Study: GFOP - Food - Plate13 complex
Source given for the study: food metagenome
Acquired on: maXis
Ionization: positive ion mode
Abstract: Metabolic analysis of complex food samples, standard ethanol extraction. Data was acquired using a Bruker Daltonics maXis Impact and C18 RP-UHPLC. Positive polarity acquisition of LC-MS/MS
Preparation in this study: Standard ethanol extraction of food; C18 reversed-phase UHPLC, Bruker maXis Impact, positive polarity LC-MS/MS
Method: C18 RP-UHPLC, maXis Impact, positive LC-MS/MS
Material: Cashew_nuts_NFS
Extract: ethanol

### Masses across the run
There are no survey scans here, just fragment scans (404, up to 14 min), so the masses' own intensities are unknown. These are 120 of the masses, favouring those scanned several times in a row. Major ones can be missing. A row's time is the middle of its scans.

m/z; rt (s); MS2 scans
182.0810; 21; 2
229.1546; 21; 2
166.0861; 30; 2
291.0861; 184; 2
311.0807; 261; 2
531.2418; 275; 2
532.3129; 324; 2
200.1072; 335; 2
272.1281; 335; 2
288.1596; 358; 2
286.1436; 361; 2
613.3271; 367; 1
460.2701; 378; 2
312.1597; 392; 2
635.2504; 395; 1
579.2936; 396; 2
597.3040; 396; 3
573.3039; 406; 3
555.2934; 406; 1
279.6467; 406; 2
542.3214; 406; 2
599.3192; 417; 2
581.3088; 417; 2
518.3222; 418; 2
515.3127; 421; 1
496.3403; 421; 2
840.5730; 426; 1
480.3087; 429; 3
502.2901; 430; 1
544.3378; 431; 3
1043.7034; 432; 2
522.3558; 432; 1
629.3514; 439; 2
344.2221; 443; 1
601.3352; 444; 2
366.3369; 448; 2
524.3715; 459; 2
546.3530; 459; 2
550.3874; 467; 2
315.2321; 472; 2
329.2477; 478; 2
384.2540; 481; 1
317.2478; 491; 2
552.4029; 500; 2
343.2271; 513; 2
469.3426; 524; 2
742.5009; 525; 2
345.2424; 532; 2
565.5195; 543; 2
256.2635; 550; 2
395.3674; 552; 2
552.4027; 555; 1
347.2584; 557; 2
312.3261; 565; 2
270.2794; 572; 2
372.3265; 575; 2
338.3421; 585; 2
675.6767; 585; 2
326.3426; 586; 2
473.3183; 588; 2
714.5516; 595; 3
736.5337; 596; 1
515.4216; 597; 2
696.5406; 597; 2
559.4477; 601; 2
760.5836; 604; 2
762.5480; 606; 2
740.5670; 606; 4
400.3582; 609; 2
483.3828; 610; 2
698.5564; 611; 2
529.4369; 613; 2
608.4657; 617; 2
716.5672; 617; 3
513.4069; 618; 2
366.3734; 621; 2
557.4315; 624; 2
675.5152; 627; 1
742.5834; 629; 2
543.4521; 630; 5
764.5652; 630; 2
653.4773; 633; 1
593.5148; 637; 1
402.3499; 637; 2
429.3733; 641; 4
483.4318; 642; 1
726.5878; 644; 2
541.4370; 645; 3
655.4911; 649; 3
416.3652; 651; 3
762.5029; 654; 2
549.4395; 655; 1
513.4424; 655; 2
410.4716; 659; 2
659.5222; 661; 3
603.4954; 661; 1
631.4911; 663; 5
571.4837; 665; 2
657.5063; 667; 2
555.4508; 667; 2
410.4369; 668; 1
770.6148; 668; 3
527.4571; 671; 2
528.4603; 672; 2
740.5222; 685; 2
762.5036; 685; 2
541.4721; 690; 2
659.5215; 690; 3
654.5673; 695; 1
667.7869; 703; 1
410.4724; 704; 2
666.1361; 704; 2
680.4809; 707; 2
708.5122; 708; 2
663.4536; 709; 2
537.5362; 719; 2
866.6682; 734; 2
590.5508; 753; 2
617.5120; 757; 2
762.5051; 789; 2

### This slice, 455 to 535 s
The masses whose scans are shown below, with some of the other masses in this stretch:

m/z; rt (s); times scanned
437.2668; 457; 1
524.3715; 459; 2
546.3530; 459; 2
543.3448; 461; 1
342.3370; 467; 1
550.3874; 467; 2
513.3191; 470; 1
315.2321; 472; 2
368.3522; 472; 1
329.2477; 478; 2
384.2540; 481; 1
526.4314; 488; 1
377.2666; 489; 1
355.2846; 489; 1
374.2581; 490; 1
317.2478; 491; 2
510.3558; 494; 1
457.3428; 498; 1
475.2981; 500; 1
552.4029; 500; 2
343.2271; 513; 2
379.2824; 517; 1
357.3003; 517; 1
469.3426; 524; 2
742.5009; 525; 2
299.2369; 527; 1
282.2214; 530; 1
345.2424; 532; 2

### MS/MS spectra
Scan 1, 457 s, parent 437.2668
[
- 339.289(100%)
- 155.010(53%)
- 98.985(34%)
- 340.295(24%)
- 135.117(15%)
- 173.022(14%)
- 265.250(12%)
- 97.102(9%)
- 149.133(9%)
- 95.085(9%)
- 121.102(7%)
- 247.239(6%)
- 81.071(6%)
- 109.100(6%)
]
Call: [M+H]+ of LPA 18:1, C21H41O7P; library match, given at the level the spectrum supports.
Assigned peaks:
  m/z 95.085 C7H11+
  m/z 98.985 H4O4P+
  m/z 135.117 C10H15+
  m/z 149.133 C11H17+
  m/z 155.010 C3H8O5P+
  m/z 339.289 C21H39O3+ loss of H3PO4

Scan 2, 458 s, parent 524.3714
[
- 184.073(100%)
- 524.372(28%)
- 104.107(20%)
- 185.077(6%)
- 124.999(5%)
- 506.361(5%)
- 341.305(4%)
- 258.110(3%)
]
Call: Level 3: LPC 18:0 | C26H54NO7P | [M+H]+.
Assigned peaks:
  m/z 104.107 C5H14NO+
  m/z 124.999 C2H6O4P+
  m/z 184.073 C5H15NO4P+
  m/z 341.305 C21H41O3+
  m/z 506.361 C26H53NO6P+ loss of H2O
  m/z 524.372 precursor

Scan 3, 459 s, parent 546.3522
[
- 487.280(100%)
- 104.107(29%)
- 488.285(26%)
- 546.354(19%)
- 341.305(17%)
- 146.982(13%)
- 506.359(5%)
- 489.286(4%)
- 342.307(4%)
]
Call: Comes out with scan 2, and together they fit one molecule, C26H54NO7P, as [M+H]+ there and [M+Na]+ here. [M+Na]+ of LPC 18:0, C26H54NO7P; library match, given at the level the spectrum supports.
Assigned peaks:
  m/z 104.107 C5H14NO+
  m/z 146.982 C2H5NaO4P+
  m/z 341.305 C21H41O3+
  m/z 487.280 C23H45NaO7P+ loss of C3H9N

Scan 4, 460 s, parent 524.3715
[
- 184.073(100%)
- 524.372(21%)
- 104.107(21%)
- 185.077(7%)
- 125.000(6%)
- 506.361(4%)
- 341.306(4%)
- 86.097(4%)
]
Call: Level 3: LPC 18:0 | C26H54NO7P | [M+H]+. The spectrum gives chain length, not branching or attachment site.
Assigned peaks:
  m/z 104.107 C5H14NO+
  m/z 125.000 C2H6O4P+
  m/z 184.073 C5H15NO4P+
  m/z 341.306 C21H41O3+
  m/z 506.361 C26H53NO6P+ loss of H2O
  m/z 524.372 precursor

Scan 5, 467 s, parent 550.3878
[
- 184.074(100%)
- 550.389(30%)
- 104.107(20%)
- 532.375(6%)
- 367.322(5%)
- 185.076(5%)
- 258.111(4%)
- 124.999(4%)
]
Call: Level 3: LPC 20:1 | C28H56NO7P | [M+H]+. The chain is known only by its carbons and double bonds.
Assigned peaks:
  m/z 104.107 C5H14NO+
  m/z 184.074 C5H15NO4P+
  m/z 532.375 C28H55NO6P+ loss of H2O
  m/z 550.389 precursor

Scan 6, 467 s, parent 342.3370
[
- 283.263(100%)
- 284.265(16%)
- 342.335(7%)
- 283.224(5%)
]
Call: The ion is C21H44NO2+. Confidence 0.99.
Assigned peaks:
  m/z 283.263 C18H35O2+ loss of C3H9N
  m/z 342.335 precursor

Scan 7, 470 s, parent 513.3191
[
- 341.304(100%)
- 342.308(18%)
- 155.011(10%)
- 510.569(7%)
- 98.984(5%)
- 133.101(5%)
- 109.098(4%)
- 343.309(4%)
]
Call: Probably LPG 18:0, C24H49O9P, as [M+H]+. Confidence 0.73.
Assigned peaks:
  m/z 98.984 H4O4P+
  m/z 133.101 C10H13+
  m/z 341.304 C21H41O3+

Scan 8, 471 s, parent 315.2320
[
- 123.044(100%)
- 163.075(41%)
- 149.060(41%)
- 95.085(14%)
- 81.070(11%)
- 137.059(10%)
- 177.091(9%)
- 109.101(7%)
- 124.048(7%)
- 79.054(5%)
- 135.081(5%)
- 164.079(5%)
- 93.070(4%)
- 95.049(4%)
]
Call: Tentatively 5-(8,11,14-pentadecatrienyl)resorcinol, C=CCC=CCC=CCCCCCCCc1cc(O)cc(O)c1 or a related isomer (C21H30O2, [M+H]+). Confidence 0.57.
Assigned peaks:
  m/z 79.054 C6H7+
  m/z 81.070 C6H9+
  m/z 93.070 C7H9+
  m/z 95.049 C6H7O+
  m/z 95.085 C7H11+
  m/z 109.101 C8H13+
  m/z 123.044 C7H7O2+
  m/z 135.081 C9H11O+
  m/z 137.059 C8H9O2+
  m/z 149.060 C9H9O2+
  m/z 163.075 C10H11O2+
  m/z 177.091 C11H13O2+

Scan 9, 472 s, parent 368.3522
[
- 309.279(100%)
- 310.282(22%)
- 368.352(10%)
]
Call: Ion C23H46NO2+, likely [M]+ of C23H46NO2; structure open. Confidence 0.83.
Assigned peaks:
  m/z 309.279 C20H37O2+ loss of C3H9N
  m/z 368.352 precursor

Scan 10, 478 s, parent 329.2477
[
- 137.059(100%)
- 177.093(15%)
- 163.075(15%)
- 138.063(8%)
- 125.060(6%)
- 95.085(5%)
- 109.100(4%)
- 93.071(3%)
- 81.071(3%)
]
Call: The ion is C22H33O2+. Confidence 1.00.
Assigned peaks:
  m/z 95.085 C7H11+
  m/z 125.060 C7H9O2+
  m/z 137.059 C8H9O2+
  m/z 163.075 C10H11O2+
Candidates for C22H32O2 [M+H]+, with the chance of each:
  C=CCC=CCC=CCCCCCCCc1cc(O)c(C)c(O)c1: 0.06
  CC(C)=CCCC(C)=CCCC1(C)CCc2c(O)cc(C)cc2O1: 0.05
  Grifolin, CC(C)=CCCC(C)=CCCC(C)=CCc1c(O)cc(C)cc1O: 0.04
  Neogrifolin, CC(C)=CCCC(C)=CCCC(C)=CCc1c(C)cc(O)cc1O: 0.03
  none of these: 0.82

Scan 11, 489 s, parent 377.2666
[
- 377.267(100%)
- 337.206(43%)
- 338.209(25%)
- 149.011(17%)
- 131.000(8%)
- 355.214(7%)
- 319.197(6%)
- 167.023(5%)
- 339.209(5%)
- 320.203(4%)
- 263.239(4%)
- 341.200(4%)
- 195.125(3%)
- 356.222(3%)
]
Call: The ion is C21H38NaO4+. Another ion of the same compound would help confirm this.

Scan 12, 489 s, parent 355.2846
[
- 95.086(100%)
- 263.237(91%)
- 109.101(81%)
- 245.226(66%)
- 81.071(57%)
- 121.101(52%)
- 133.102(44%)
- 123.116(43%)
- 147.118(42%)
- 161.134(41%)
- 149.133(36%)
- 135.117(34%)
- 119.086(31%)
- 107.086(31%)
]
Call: Ion C21H39O4+, likely [M+H]+ of C21H38O4; structure open. Confidence 0.95.
Assigned peaks:
  m/z 81.071 C6H9+
  m/z 95.086 C7H11+
  m/z 107.086 C8H11+
  m/z 109.101 C8H13+
  m/z 121.101 C9H13+
  m/z 123.116 C9H15+
  m/z 135.117 C10H15+
  m/z 149.133 C11H17+
  m/z 245.226 C18H29+
  m/z 263.237 C18H31O+ loss of C3H8O3

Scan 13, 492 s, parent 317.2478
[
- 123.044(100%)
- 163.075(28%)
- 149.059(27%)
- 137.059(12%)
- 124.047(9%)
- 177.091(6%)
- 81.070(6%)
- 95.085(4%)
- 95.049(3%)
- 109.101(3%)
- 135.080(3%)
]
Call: The ion is C21H33O2+. Confidence 1.00.
Assigned peaks:
  m/z 81.070 C6H9+
  m/z 95.085 C7H11+
  m/z 123.044 C7H7O2+
  m/z 137.059 C8H9O2+
  m/z 149.059 C9H9O2+
  m/z 163.075 C10H11O2+
  m/z 177.091 C11H13O2+

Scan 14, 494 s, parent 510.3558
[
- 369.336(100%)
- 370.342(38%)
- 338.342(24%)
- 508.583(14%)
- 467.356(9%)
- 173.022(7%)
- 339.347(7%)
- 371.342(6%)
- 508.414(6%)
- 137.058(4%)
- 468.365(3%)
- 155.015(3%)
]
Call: lysophosphatidylethanolamine; LPE 20:0; C25H52NO7P; [M+H]+. The spectrum gives chain length, not branching or attachment site.
Assigned peaks:
  m/z 338.342 C22H44NO+
  m/z 369.336 C23H45O3+

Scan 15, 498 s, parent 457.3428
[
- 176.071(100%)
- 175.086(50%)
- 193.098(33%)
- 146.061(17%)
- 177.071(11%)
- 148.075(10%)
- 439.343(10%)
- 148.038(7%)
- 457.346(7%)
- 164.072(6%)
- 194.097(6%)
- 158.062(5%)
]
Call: Ion C28H45N2O3+, likely [M+H]+ of C28H44N2O3; structure open. Confidence 0.88.
Assigned peaks:
  m/z 148.075 C9H10NO+
  m/z 175.086 C10H11N2O+
  m/z 176.071 C10H10NO2+
  m/z 457.346 precursor
Candidates for C28H44N2O3 [M+H]+, with the chance of each:
  CCCCCCCCC=CCCCCCCCC(=O)NC(O)Cc1c[nH]c2ccc(O)cc12: 0.11
  none of these: 0.89

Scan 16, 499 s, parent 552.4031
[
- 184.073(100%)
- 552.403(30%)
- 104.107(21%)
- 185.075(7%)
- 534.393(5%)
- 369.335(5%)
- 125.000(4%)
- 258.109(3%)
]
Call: Fragments are those of a lysophosphatidylcholine. Mass fits LPC 20:0, C28H58NO7P, as [M+H]+.
Assigned peaks:
  m/z 104.107 C5H14NO+
  m/z 125.000 C2H6O4P+
  m/z 184.073 C5H15NO4P+
  m/z 369.335 C23H45O3+
  m/z 552.403 precursor

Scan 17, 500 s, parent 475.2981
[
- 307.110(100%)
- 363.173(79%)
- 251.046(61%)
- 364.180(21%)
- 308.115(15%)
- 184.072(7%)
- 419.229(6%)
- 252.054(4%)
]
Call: Ion C28H44O4P+, likely [M+H]+ of C28H43O4P; structure open.

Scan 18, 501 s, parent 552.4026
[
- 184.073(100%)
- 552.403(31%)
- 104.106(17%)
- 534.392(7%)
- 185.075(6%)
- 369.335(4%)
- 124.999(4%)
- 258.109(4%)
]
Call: LPC 20:0, C28H58NO7P, [M+H]+; lysophosphatidylcholine by its class-specific fragments. The spectrum gives chain length, not branching or attachment site.
Assigned peaks:
  m/z 104.106 C5H14NO+
  m/z 124.999 C2H6O4P+
  m/z 184.073 C5H15NO4P+
  m/z 369.335 C23H45O3+
  m/z 534.392 C28H57NO6P+ loss of H2O
  m/z 552.403 precursor

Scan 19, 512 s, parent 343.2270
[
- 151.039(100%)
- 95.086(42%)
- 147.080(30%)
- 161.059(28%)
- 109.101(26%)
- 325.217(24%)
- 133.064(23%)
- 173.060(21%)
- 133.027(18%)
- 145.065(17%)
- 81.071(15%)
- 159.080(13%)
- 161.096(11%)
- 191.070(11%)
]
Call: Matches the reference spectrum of 2-Hydroxy-6-[(8Z,11Z)-8,11,14-pentadecatrien-1-yl]benzoic acid. Formula C22H30O3, ion [M+H]+, structure C=CCC=CCC=CCCCCCCCc1cccc(O)c1C(=O)O. Branching and double-bond position are not determined by this spectrum.
Assigned peaks:
  m/z 81.071 C6H9+
  m/z 95.086 C7H11+
  m/z 109.101 C8H13+
  m/z 133.064 C9H9O+
  m/z 145.065 C10H9O+
  m/z 147.080 C10H11O+
  m/z 151.039 C8H7O3+
  m/z 159.080 C11H11O+
  m/z 161.059 C10H9O2+
  m/z 161.096 C11H13O+
  m/z 173.060 C11H9O2+
  m/z 191.070 C11H11O3+
  m/z 325.217 C22H29O2+ loss of H2O

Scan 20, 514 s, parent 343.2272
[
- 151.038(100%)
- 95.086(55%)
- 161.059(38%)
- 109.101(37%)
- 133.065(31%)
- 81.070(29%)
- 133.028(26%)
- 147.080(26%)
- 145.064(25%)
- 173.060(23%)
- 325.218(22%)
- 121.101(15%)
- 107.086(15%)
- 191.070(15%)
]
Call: Neutral formula C22H30O3 ([M+H]+); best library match 2-Hydroxy-6-[(8Z,11Z)-8,11,14-pentadecatrien-1-yl]benzoic acid, SMILES C=CCC=CCC=CCCCCCCCc1cccc(O)c1C(=O)O. Chain isomers are possible.
Assigned peaks:
  m/z 81.070 C6H9+
  m/z 95.086 C7H11+
  m/z 107.086 C8H11+
  m/z 109.101 C8H13+
  m/z 121.101 C9H13+
  m/z 133.028 C8H5O2+
  m/z 133.065 C9H9O+
  m/z 145.064 C10H9O+
  m/z 147.080 C10H11O+
  m/z 151.038 C8H7O3+
  m/z 161.059 C10H9O2+
  m/z 173.060 C11H9O2+
  m/z 191.070 C11H11O3+

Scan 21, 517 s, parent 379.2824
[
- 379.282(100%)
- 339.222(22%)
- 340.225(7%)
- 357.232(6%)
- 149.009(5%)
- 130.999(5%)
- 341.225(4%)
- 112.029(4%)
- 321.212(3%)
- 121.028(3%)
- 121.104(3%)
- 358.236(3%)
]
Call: The ion is C21H40NaO4+. Another ion of the same compound would help confirm this.

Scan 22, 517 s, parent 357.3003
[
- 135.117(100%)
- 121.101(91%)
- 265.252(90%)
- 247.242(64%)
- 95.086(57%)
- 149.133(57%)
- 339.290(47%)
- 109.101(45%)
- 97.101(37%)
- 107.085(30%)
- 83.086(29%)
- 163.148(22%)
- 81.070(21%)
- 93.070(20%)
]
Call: MG 18:1, C21H40O4, [M+H]+ (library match). The chain is known only by its carbons and double bonds.
Assigned peaks:
  m/z 81.070 C6H9+
  m/z 83.086 C6H11+
  m/z 93.070 C7H9+
  m/z 95.086 C7H11+
  m/z 97.101 C7H13+
  m/z 107.085 C8H11+
  m/z 109.101 C8H13+
  m/z 121.101 C9H13+
  m/z 135.117 C10H15+
  m/z 149.133 C11H17+
  m/z 163.148 C12H19+
  m/z 247.242 C18H31+
  m/z 265.252 C18H33O+ loss of C3H8O3
  m/z 339.290 C21H39O3+ loss of H2O

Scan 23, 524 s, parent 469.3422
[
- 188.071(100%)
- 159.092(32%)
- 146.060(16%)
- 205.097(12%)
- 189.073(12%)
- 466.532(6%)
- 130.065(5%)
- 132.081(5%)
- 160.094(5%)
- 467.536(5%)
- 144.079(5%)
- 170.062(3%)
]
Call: Ion C29H45N2O3+, likely [M+H]+ of C29H44N2O3; structure open. Confidence 0.99.
Assigned peaks:
  m/z 130.065 C9H8N+
  m/z 132.081 C9H10N+
  m/z 146.060 C9H8NO+
  m/z 159.092 C10H11N2+
  m/z 188.071 C11H10NO2+
  m/z 205.097 C11H13N2O2+

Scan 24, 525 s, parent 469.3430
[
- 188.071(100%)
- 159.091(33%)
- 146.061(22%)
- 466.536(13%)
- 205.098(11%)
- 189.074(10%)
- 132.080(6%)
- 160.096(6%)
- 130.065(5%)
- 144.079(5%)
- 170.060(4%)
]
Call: Ion C29H45N2O3+, likely [M+H]+ of C29H44N2O3; structure open. Confidence 0.98.
Assigned peaks:
  m/z 130.065 C9H8N+
  m/z 132.080 C9H10N+
  m/z 146.061 C9H8NO+
  m/z 159.091 C10H11N2+
  m/z 188.071 C11H10NO2+

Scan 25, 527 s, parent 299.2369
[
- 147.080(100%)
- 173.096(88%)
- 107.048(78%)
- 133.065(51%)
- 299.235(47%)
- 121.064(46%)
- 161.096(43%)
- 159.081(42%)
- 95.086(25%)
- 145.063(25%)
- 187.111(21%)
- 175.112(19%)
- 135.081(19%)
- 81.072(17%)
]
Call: Ion C21H31O+, likely [M+H]+ of C21H30O; structure open. Confidence 0.89.
Assigned peaks:
  m/z 95.086 C7H11+
  m/z 107.048 C7H7O+
  m/z 121.064 C8H9O+
  m/z 133.065 C9H9O+
  m/z 135.081 C9H11O+
  m/z 147.080 C10H11O+
  m/z 159.081 C11H11O+
  m/z 161.096 C11H13O+
  m/z 173.096 C12H13O+
  m/z 175.112 C12H15O+
  m/z 187.111 C13H15O+
  m/z 299.235 precursor
Candidates for C21H30O [M+H]+, with the chance of each:
  CC1(C)CCCC2(C)C1CCC1(C)c3ccc(O)cc3CC12: 0.04
  CCC1CCC2C3C(C)Cc4cc(O)ccc4C3CCC12C: 0.03
  CC(C)=CCCC(C)=CCCC1(C)CCc2ccccc2O1: 0.03
  none of these: 0.90

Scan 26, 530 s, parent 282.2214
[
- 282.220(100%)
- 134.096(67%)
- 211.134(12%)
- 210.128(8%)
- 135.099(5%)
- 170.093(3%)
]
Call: Tentatively N-phenyl-4-(2,4,4-trimethylpentan-2-yl)aniline, CC(C)(C)CC(C)(C)c1ccc(Nc2ccccc2)cc1 (C20H27N, [M+H]+). Confidence 0.58.
Assigned peaks:
  m/z 134.096 C9H12N+
  m/z 210.128 C15H16N+ loss of C5H12
  m/z 211.134 C15H17N+•
  m/z 282.220 precursor
Candidates for C20H27N [M+H]+, with the chance of each:
  N-phenyl-4-(2,4,4-trimethylpentan-2-yl)aniline, CC(C)(C)CC(C)(C)c1ccc(Nc2ccccc2)cc1: 0.58
  DBDPA, CC(C)(C)c1ccc(Nc2ccc(C(C)(C)C)cc2)cc1: 0.10
  4-(2-methylheptan-2-yl)-N-phenylaniline, CCCCCC(C)(C)c1ccc(Nc2ccccc2)cc1: 0.06
  none of these: 0.26

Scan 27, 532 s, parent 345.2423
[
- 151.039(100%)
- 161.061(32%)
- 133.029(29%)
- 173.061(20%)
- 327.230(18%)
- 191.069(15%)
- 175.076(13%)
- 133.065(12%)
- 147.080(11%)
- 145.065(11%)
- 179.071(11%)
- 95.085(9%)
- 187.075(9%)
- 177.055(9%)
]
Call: The ion is C22H33O3+. Confidence 1.00.
Assigned peaks:
  m/z 95.085 C7H11+
  m/z 133.029 C8H5O2+
  m/z 133.065 C9H9O+
  m/z 145.065 C10H9O+
  m/z 147.080 C10H11O+
  m/z 151.039 C8H7O3+
  m/z 175.076 C11H11O2+
  m/z 187.075 C12H11O2+
  m/z 191.069 C11H11O3+
  m/z 327.230 C22H31O2+ loss of H2O
Candidates, with the chance of each:
  anacardic acid diene, CCCC=CCC=CCCCCCCCc1cccc(O)c1C(=O)O as [M+H]+: 0.45
  6-((Z)-14-hydroxypentadec-8-en-1-yl)salicylic acid, CC(O)CCCCC=CCCCCCCCc1cccc(O)c1C(=O)O as [M+H-H2O]+: 0.04
  2-hydroxy-6-[(E)-7-hydroxypentadec-8-enyl]benzoic acid, CCCCCCC=CC(O)CCCCCCc1cccc(O)c1C(=O)O as [M+H-H2O]+: 0.03
  none of these: 0.48

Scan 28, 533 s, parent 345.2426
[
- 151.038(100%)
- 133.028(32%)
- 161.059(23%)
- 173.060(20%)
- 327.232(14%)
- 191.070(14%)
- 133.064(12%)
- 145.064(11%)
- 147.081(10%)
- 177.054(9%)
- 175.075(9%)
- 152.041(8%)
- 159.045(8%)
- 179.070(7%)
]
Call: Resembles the [M+H]+ spectrum of Ginkgolic acid ii (CCCCCCC=CCCCCCCCCCc1cccc(O)c1C(=O)O, m/z 375.2894); the precursor differs by -C2H6. Formula C22H32O3, [M+H]+. The formula is firmer than the structure.
Assigned peaks:
  m/z 133.028 C8H5O2+
  m/z 133.064 C9H9O+
  m/z 145.064 C10H9O+
  m/z 147.081 C10H11O+
  m/z 151.038 C8H7O3+
  m/z 159.045 C10H7O2+
  m/z 161.059 C10H9O2+
  m/z 173.060 C11H9O2+
  m/z 175.075 C11H11O2+
  m/z 177.054 C10H9O3+
  m/z 179.070 C10H11O3+
  m/z 327.232 C22H31O2+ loss of H2O

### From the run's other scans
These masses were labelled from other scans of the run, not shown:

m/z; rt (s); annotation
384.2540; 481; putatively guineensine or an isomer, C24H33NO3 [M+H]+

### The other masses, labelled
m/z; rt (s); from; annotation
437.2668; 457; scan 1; putatively LPA 18:1, C21H41O7P [M+H]+
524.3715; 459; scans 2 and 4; LPC 18:0, C26H54NO7P [M+H]+
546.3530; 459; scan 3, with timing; probably [M+Na]+ of the molecule that gives 524.3715 (LPC 18:0)
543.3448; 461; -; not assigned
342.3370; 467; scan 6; C21H44NO2+
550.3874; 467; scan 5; LPC 20:1, C28H56NO7P [M+H]+
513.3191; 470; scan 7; likely LPG 18:0, C24H49O9P [M+H]+
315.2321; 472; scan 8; tentatively 5-(8,11,14-pentadecatrienyl)resorcinol or an isomer, C21H30O2 [M+H]+
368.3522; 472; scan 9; probably C23H46NO2 [M]+
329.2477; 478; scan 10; C22H33O2+
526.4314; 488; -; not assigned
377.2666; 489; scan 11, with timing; probably [M+Na]+ of the molecule that gives 355.2846 (C21H38O4)
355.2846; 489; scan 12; probably C21H38O4 [M+H]+
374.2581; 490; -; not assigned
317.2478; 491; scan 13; C21H33O2+
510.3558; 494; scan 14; LPE 20:0, C25H52NO7P [M+H]+
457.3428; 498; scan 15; probably C28H44N2O3 [M+H]+
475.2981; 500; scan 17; probably C28H43O4P [M+H]+
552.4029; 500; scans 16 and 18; LPC 20:0, C28H58NO7P [M+H]+
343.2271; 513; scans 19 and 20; putatively 2-Hydroxy-6-[(8Z,11Z)-8,11,14-pentadecatrien-1-yl]benzoic acid or an isomer, C22H30O3 [M+H]+
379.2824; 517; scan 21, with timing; probably [M+Na]+ of the molecule that gives 357.3003 (putatively MG 18:1)
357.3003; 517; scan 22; putatively MG 18:1, C21H40O4 [M+H]+
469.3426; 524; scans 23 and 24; probably C29H44N2O3 [M+H]+
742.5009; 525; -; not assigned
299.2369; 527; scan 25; probably C21H30O [M+H]+
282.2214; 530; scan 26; tentatively N-phenyl-4-(2,4,4-trimethylpentan-2-yl)aniline, C20H27N [M+H]+, usually a lab contaminant
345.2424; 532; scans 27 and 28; probably C22H32O3 [M+H]+

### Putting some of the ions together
- At 459 s, 2 masses probably come from one molecule, LPC 18:0 (C26H54NO7P): 524.3715 [M+H]+ and 546.3530 [M+Na]+.
- At 489 s, 2 masses probably come from one molecule, C21H38O4: 355.2846 [M+H]+ and 377.2666 [M+Na]+.
- At 517 s, 2 masses probably come from one molecule, putatively MG 18:1 (C21H40O4): 357.3003 [M+H]+ and 379.2824 [M+Na]+.